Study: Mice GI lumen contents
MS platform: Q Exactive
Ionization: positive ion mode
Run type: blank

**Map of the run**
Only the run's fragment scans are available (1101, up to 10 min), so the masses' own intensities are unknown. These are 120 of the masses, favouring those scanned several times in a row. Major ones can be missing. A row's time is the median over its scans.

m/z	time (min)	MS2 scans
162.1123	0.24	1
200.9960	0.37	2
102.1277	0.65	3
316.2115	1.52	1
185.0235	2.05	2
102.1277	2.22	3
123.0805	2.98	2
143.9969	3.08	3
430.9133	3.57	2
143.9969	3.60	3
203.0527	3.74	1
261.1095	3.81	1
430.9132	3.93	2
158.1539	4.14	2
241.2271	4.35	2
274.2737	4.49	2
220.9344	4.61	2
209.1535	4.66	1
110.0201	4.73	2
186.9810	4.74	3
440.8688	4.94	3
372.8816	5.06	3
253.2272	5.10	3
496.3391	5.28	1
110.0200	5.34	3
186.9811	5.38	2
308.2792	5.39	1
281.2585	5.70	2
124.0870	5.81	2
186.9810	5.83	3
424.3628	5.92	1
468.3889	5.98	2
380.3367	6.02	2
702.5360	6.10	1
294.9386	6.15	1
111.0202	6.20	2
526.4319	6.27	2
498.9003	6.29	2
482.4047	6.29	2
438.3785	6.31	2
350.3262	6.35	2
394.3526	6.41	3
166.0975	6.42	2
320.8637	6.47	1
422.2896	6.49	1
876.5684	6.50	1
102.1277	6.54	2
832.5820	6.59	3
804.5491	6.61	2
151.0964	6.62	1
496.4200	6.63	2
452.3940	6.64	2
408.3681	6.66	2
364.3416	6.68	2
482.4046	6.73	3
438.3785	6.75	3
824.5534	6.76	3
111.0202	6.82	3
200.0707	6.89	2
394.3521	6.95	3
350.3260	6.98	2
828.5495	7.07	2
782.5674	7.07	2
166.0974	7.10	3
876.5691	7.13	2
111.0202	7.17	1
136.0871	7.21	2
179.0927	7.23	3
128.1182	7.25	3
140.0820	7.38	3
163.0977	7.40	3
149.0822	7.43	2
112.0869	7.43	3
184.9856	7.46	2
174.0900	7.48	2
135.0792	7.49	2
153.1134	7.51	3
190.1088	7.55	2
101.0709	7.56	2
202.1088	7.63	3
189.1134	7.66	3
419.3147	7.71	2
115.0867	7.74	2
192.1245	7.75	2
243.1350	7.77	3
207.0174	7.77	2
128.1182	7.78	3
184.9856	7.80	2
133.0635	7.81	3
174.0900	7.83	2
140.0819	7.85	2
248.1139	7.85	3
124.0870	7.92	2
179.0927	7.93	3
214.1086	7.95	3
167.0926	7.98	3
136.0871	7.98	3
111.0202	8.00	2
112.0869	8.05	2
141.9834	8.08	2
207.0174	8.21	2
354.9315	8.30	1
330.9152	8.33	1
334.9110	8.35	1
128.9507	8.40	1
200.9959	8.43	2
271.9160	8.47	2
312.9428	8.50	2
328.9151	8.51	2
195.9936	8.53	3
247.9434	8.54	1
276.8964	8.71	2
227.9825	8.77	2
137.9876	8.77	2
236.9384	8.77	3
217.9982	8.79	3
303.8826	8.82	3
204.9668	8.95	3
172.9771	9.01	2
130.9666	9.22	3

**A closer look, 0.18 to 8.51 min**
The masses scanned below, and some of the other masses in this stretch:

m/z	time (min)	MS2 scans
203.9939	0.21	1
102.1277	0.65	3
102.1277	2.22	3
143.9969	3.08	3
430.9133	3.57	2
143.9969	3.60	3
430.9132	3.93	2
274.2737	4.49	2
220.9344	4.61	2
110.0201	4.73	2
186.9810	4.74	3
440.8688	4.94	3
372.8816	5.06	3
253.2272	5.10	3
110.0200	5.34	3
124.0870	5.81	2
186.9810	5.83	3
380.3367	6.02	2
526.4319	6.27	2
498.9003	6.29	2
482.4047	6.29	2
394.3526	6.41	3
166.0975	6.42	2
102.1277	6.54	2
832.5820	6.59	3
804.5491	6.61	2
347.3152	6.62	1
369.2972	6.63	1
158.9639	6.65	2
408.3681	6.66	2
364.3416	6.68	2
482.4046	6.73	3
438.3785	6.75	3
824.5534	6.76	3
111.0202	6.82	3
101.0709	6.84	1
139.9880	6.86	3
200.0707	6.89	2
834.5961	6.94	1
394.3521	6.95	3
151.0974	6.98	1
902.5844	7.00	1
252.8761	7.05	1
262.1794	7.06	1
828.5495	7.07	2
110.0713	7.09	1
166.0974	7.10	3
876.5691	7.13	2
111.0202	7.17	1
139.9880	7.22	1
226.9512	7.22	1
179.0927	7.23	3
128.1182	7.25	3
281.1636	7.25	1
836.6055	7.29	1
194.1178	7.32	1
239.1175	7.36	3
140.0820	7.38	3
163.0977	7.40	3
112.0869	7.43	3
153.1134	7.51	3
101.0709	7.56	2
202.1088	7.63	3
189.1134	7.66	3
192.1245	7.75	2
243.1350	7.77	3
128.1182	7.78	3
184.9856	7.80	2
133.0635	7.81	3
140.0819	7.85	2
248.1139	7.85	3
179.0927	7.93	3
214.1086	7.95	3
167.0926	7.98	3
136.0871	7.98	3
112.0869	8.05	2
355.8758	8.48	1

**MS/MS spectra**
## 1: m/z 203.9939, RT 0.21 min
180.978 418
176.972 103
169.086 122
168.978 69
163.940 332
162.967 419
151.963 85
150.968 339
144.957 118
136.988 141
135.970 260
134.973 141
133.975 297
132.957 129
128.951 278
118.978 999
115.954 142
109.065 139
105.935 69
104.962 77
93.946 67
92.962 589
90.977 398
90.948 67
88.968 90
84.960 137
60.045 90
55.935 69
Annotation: Reads as inorganic or metal-containing ion. Confidence 0.80.

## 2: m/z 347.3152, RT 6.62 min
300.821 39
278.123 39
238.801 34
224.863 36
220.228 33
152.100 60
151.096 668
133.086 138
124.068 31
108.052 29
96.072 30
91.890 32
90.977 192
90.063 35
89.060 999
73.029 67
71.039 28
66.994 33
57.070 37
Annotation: Tentatively 2-[2-(2-tetradecoxyethoxy)ethoxy]ethanol, CCCCCCCCCCCCCCOCCOCCOCCO or a related isomer (C20H42O4, [M+H]+). This scan alone may not settle the call. Confidence 0.69.
Assigned peaks: 73.029 C3H5O2+; 151.096 C6H15O4+

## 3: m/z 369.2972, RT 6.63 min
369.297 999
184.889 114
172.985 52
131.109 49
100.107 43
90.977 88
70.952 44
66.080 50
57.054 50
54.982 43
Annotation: Comes out with scan 2, and together they fit one molecule, C20H42O4, as [M+H]+ there and [M+Na]+ here. The ion is then C20H42NaO4+.

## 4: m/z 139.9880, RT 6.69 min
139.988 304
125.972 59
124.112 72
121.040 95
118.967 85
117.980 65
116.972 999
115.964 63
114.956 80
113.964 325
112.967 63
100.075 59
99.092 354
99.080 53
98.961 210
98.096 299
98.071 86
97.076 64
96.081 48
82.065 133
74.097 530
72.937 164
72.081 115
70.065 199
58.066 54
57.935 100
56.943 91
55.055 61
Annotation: Reads as inorganic or metal-containing ion. This scan alone may not settle the call. Confidence 0.78.

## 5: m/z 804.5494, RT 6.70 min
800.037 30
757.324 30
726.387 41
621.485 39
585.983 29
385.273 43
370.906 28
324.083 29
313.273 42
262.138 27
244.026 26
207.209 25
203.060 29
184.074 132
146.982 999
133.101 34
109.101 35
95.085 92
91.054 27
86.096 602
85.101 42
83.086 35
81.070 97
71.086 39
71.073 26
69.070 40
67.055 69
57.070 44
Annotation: Ion C44H80NNaO8P+, likely [M+Na]+ of C44H80NO8P; structure open. Confidence 0.73. Class: Glycerophospholipids.
Assigned peaks: 57.070 C4H9+; 67.055 C5H7+; 69.070 C5H9+; 81.070 C6H9+; 85.101 C6H13+; 86.096 C5H12N+; 95.085 C7H11+; 146.982 C2H5NaO4P+; 313.273 C19H37O3+; 385.273 C25H37O3+

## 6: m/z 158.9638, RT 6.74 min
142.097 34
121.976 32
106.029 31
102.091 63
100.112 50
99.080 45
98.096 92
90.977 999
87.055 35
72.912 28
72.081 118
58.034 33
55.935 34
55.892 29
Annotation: Reads as salt cluster ion. This scan alone may not settle the call. Confidence 0.78.

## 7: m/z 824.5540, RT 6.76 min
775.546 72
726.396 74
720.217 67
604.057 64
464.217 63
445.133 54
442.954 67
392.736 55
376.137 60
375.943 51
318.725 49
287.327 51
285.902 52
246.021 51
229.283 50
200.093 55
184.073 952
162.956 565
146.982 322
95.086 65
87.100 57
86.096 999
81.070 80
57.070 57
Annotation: Low-mass fragments fit 95.086 C7H11+, 86.096 C5H12N+, 81.070 C6H9+, 57.070 C4H9+.

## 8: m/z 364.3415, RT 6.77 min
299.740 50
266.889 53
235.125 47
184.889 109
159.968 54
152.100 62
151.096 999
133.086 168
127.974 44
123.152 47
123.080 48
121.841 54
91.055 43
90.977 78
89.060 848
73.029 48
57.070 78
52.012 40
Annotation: Comes out with scan 2, and together they fit one molecule, C20H42O4, as [M+H]+ there and [M+NH4]+ here. Tentatively 2-[2-(2-tetradecoxyethoxy)ethoxy]ethanol, CCCCCCCCCCCCCCOCCOCCOCCO or a related isomer (C20H42O4, [M+NH4]+). Confidence 0.50. Class: Organooxygen compounds.
Assigned peaks: 57.070 C4H9+; 73.029 C3H5O2+; 91.055 C7H7+; 123.080 C8H11O+; 151.096 C6H15O4+

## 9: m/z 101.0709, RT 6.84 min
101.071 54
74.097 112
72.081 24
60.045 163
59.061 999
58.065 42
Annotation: Ion C4H9N2O+, likely [M+H]+ of C4H8N2O; structure open. Confidence 0.82. Class: Carboxylic acids and derivatives.
Assigned peaks: 58.065 C3H8N+ (loss of HNCO); 59.061 C2H7N2+ (loss of C2H2O); 60.045 C2H6NO+ (loss of C2H3N); 101.071 C4H9N2O+ (precursor)
Possible structures for C4H8N2O [M+H]+ (probability): N-(1-aminoethylidene)acetamide, CC(=O)N=C(C)N (20%); N-(methyliminomethyl)acetamide, CN=CNC(C)=O (5%); other (75%)

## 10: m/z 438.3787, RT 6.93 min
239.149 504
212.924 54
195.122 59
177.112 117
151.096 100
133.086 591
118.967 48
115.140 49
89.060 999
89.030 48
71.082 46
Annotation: Ion C23H52NO6+, likely [M+NH4]+ of C23H48O6; structure open. Confidence 0.88.
Assigned peaks: 151.096 C6H15O4+; 195.122 C8H19O5+; 239.149 C10H23O6+
Possible structures for C23H48O6 [M+NH4]+ (probability): 2-[2-[2-[2-(2-tridecoxyethoxy)ethoxy]ethoxy]ethoxy]ethanol, CCCCCCCCCCCCCOCCOCCOCCOCCOCCO (20%); CCCCCCCCCCCC(C)OCCOCCOCCOCCOCCO (in silico) (11%); other (69%)

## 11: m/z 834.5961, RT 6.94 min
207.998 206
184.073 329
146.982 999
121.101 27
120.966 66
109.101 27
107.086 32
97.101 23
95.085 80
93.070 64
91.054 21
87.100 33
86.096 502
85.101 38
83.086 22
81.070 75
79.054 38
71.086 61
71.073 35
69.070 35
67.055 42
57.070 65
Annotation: Ion C46H86NNaO8P+, likely [M+Na]+ of C46H86NO8P; structure open. Confidence 0.75. Class: Glycerophospholipids. This scan alone may not settle the call.
Assigned peaks: 57.070 C4H9+; 67.055 C5H7+; 71.086 C5H11+; 81.070 C6H9+; 86.096 C5H12N+; 93.070 C7H9+; 95.085 C7H11+; 146.982 C2H5NaO4P+; 207.998 C3H8NNaO6P+

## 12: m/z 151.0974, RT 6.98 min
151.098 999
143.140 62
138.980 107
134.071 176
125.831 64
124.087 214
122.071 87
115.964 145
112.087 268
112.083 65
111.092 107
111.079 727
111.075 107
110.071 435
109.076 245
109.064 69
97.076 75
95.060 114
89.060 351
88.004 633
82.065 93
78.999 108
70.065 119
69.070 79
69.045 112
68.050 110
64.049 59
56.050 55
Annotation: Ion formula probably C7H11N4+. This scan alone may not settle the call. Confidence 0.71.
Assigned peaks: 56.050 C3H6N+ (loss of C4H5N3); 68.050 C4H6N+ (loss of C3H5N3); 69.045 C3H5N2+ (loss of C4H6N2); 69.070 C5H9+ (loss of C2H2N4); 70.065 C4H8N+ (loss of C3H3N3); 82.065 C5H8N+ (loss of C2H3N3); 95.060 C5H7N2+ (loss of C2H4N2); 97.076 C5H9N2+ (loss of C2H2N2); 109.076 C6H9N2+ (loss of CH2N2); 110.071 C5H8N3+ (loss of C2H3N); 111.092 C6H11N2+ (loss of CN2); 112.087 C5H10N3+ (loss of C2HN); 122.071 C6H8N3+ (loss of CH3N); 124.087 C6H10N3+ (loss of HCN); 134.071 C7H8N3+ (loss of NH3); 151.098 C7H11N4+ (precursor)

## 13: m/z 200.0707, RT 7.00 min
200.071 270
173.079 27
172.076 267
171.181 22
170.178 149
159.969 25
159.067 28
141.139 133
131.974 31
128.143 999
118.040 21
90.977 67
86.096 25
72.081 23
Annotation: Precursor loses CO to 172.076.

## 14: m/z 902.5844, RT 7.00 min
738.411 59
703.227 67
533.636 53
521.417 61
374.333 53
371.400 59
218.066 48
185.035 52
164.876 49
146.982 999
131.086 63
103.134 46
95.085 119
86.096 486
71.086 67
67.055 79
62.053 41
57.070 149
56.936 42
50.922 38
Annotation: Ion formula probably C49H86NNaO10P+. Another ion of the same compound would help confirm this. Confidence 0.80.
Assigned peaks: 57.070 C4H9+; 67.055 C5H7+; 71.086 C5H11+; 86.096 C5H12N+; 95.085 C7H11+; 131.086 C10H11+; 146.982 C2H5NaO4P+; 218.066 C8H12NO6+; 521.417 C30H58NaO5+

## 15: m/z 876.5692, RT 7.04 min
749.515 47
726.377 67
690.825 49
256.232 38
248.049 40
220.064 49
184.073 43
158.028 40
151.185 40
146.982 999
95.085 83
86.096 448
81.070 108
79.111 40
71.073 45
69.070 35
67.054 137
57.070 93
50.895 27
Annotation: Ion formula probably C47H84NNaO10P+. Another ion of the same compound would help confirm this. Confidence 0.52.
Assigned peaks: 57.070 C4H9+; 67.054 C5H7+; 81.070 C6H9+; 86.096 C5H12N+; 95.085 C7H11+; 146.982 C2H5NaO4P+

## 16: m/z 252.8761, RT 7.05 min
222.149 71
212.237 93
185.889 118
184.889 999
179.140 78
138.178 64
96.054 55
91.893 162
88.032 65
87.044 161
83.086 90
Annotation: No confident match or formula.

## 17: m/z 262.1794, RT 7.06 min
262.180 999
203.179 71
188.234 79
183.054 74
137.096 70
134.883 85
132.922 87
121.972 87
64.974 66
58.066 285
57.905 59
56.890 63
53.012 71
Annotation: The ion is C16H24NO2+. This scan alone may not settle the call.

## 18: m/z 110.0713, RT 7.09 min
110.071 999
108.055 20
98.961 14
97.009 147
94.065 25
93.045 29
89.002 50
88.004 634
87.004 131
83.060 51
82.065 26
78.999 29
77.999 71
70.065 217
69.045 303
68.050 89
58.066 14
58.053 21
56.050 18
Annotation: The ion is C5H8N3+.

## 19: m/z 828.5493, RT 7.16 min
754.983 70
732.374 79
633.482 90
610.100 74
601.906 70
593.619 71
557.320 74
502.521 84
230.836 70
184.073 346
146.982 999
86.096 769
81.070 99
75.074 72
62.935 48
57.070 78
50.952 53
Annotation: Likely the lipid PC 38:6 (C46H80NO8P, [M+Na]+). Confidence 0.85.
Assigned peaks: 57.070 C4H9+; 81.070 C6H9+; 86.096 C5H12N+; 146.982 C2H5NaO4P+; 557.320 C27H51NaO8P+; 633.482 C33H71NaO7P+

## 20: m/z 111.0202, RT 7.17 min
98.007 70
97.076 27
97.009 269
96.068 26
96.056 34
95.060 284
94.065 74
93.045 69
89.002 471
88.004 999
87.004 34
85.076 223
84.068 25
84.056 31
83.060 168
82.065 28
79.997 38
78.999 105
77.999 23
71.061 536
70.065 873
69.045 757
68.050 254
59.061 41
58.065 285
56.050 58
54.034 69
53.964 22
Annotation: Unknown.

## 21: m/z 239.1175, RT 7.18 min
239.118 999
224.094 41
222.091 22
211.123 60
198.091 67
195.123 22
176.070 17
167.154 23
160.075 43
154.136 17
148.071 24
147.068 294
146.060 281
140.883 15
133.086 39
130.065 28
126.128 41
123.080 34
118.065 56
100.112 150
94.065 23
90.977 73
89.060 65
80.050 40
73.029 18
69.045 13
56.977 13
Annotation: Ion C15H15N2O+, likely [M+H]+ of C15H14N2O; structure open. This scan alone may not settle the call. Confidence 0.81.
Assigned peaks: 69.045 C3H5N2+; 80.050 C5H6N+; 94.065 C6H8N+; 118.065 C8H8N+; 123.080 C8H11O+; 130.065 C9H8N+; 146.060 C9H8NO+ (loss of C6H7N); 147.068 C9H9NO+•; 160.075 C10H10NO+ (loss of C5H5N); 198.091 C13H12NO+ (loss of C2H3N); 211.123 C14H15N2+ (loss of CO); 222.091 C15H12NO+ (loss of NH3); 224.094 C14H12N2O+•; 239.118 C15H15N2O+ (precursor)
Possible structures for C15H14N2O [M+H]+ (probability): 1-methyl-3-(pyridin-4-ylmethyl)-3H-indol-2-one, CN1C(=O)C(Cc2ccncc2)c2ccccc21 (8%); 1-methyl-3-(pyridin-3-ylmethyl)-3H-indol-2-one, CN1C(=O)C(Cc2cccnc2)c2ccccc21 (3%); other (89%)

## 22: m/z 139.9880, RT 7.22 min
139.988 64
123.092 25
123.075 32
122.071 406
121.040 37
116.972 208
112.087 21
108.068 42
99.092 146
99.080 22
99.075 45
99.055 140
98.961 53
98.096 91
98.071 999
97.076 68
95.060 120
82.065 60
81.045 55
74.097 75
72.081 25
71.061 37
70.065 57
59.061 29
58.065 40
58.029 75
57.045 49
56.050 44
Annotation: Unknown.

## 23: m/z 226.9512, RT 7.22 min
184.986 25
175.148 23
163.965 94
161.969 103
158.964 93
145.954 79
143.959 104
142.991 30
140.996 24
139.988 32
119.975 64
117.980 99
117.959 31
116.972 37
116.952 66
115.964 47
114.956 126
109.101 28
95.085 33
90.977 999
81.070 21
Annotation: Reads as salt cluster ion. Confidence 0.80.

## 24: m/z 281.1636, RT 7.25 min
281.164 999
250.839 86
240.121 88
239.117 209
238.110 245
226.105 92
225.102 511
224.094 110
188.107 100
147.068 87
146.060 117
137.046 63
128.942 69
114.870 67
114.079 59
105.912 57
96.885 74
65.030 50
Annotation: Ion formula probably C18H21N2O+. Confidence 0.73.
Assigned peaks: 146.060 C9H8NO+; 147.068 C9H9NO+•; 188.107 C12H14NO+ (loss of C6H7N); 224.094 C14H12N2O+•; 225.102 C14H13N2O+ (loss of C4H8); 238.110 C15H14N2O+•; 239.117 C15H15N2O+ (loss of C3H6); 281.164 C18H21N2O+ (precursor)

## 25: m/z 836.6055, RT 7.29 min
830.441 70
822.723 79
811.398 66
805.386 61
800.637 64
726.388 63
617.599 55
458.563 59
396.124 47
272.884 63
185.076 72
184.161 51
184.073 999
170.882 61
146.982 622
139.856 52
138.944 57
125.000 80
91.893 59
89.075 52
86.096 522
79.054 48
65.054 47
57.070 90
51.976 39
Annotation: Likely the lipid PC 40:6 (C48H84NO8P, [M+H]+). What was isolated is the M+2 isotope of that ion. Confidence 0.80.

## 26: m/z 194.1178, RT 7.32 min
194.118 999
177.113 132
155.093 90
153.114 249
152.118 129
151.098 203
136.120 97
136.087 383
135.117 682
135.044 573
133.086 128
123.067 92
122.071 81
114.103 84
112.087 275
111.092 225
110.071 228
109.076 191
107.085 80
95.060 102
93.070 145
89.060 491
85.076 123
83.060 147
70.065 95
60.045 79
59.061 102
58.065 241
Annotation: Ion formula probably C11H16NO2+. This spectrum alone may not be enough to confirm it.

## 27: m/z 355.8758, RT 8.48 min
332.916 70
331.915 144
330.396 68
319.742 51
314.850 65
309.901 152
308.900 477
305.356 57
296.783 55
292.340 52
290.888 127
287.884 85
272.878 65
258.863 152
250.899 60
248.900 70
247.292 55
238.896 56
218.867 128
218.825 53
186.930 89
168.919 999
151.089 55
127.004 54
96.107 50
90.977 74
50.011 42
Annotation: Reads as inorganic or metal-containing ion. Confidence 0.80.

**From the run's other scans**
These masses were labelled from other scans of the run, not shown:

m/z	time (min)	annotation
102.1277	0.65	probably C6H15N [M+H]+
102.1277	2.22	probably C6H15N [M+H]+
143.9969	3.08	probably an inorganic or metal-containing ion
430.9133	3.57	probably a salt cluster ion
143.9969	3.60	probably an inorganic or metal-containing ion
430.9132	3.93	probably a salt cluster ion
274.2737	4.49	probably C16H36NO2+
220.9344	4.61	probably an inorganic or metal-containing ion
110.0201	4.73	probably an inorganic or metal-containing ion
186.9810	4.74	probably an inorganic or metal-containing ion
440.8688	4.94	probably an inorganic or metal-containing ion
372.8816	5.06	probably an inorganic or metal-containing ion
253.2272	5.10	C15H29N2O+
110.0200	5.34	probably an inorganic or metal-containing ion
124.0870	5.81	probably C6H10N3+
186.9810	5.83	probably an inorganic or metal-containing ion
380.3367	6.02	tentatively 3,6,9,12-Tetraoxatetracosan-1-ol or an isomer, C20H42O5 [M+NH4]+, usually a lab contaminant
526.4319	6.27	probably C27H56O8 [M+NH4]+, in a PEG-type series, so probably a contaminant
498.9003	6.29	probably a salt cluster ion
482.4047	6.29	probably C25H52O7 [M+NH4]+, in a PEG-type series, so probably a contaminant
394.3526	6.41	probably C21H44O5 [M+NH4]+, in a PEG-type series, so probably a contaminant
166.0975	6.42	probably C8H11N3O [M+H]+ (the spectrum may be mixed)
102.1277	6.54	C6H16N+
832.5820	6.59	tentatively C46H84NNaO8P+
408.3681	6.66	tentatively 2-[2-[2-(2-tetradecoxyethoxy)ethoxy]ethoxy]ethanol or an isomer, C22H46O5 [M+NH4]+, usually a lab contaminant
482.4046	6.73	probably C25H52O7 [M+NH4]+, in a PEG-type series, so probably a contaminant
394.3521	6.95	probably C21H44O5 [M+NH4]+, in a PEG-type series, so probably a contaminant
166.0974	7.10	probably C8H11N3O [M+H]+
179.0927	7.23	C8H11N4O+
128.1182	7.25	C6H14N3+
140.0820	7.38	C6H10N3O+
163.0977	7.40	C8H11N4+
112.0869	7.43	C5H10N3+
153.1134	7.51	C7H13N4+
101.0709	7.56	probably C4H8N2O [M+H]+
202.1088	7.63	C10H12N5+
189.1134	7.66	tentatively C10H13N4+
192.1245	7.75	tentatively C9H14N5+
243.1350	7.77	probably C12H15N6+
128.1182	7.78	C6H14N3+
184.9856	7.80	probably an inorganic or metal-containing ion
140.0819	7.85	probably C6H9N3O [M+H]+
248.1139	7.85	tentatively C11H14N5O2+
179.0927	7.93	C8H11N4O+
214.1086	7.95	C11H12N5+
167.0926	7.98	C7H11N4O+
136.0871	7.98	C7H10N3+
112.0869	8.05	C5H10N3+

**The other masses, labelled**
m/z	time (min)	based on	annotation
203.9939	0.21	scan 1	probably an inorganic or metal-containing ion
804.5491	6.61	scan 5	probably C44H80NO8P [M+Na]+
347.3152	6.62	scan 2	tentatively 2-[2-(2-tetradecoxyethoxy)ethoxy]ethanol or an isomer, C20H42O4 [M+H]+, usually a lab contaminant
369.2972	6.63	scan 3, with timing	probably [M+Na]+ of the molecule that gives 347.3152 (tentatively 2-[2-(2-tetradecoxyethoxy)ethoxy]ethanol or an isomer), usually a lab contaminant
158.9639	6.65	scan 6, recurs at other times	probably a salt cluster ion (perhaps background, or a peak's tail)
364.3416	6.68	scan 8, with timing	probably [M+NH4]+ of the molecule that gives 347.3152 (tentatively 2-[2-(2-tetradecoxyethoxy)ethoxy]ethanol or an isomer), usually a lab contaminant
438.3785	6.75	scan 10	probably C23H48O6 [M+NH4]+, in a PEG-type series, so probably a contaminant
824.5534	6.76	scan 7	unknown
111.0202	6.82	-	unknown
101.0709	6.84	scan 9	probably C4H8N2O [M+H]+
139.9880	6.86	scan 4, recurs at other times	probably an inorganic or metal-containing ion (perhaps background, or a peak's tail)
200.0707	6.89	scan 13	unknown
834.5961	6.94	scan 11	probably C46H86NO8P [M+Na]+
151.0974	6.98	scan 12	tentatively C7H11N4+
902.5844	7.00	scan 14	tentatively C49H86NNaO10P+
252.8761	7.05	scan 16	unknown
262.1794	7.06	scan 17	probably C16H24NO2+
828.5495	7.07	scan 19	likely PC 38:6, C46H80NO8P [M+Na]+
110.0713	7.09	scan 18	probably C5H8N3+
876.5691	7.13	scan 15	tentatively C47H84NNaO10P+
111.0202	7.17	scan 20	unknown
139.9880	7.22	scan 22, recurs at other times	unknown (perhaps background, or a peak's tail)
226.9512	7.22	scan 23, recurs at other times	probably a salt cluster ion (perhaps background, or a peak's tail)
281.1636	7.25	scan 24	tentatively C18H21N2O+
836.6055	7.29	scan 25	perhaps an isotope peak of C48H85NO8P+
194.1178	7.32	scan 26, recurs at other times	tentatively C11H16NO2+ (perhaps background, or a peak's tail)
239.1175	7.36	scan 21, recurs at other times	probably C15H14N2O [M+H]+ (perhaps background, or a peak's tail)
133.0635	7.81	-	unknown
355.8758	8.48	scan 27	probably an inorganic or metal-containing ion

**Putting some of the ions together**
- At 6.62 min, 3 masses probably come from one molecule, tentatively 2-[2-(2-tetradecoxyethoxy)ethoxy]ethanol or an isomer (C20H42O4), usually a lab contaminant: 347.3152 [M+H]+, 369.2972 [M+Na]+ and 364.3416 [M+NH4]+.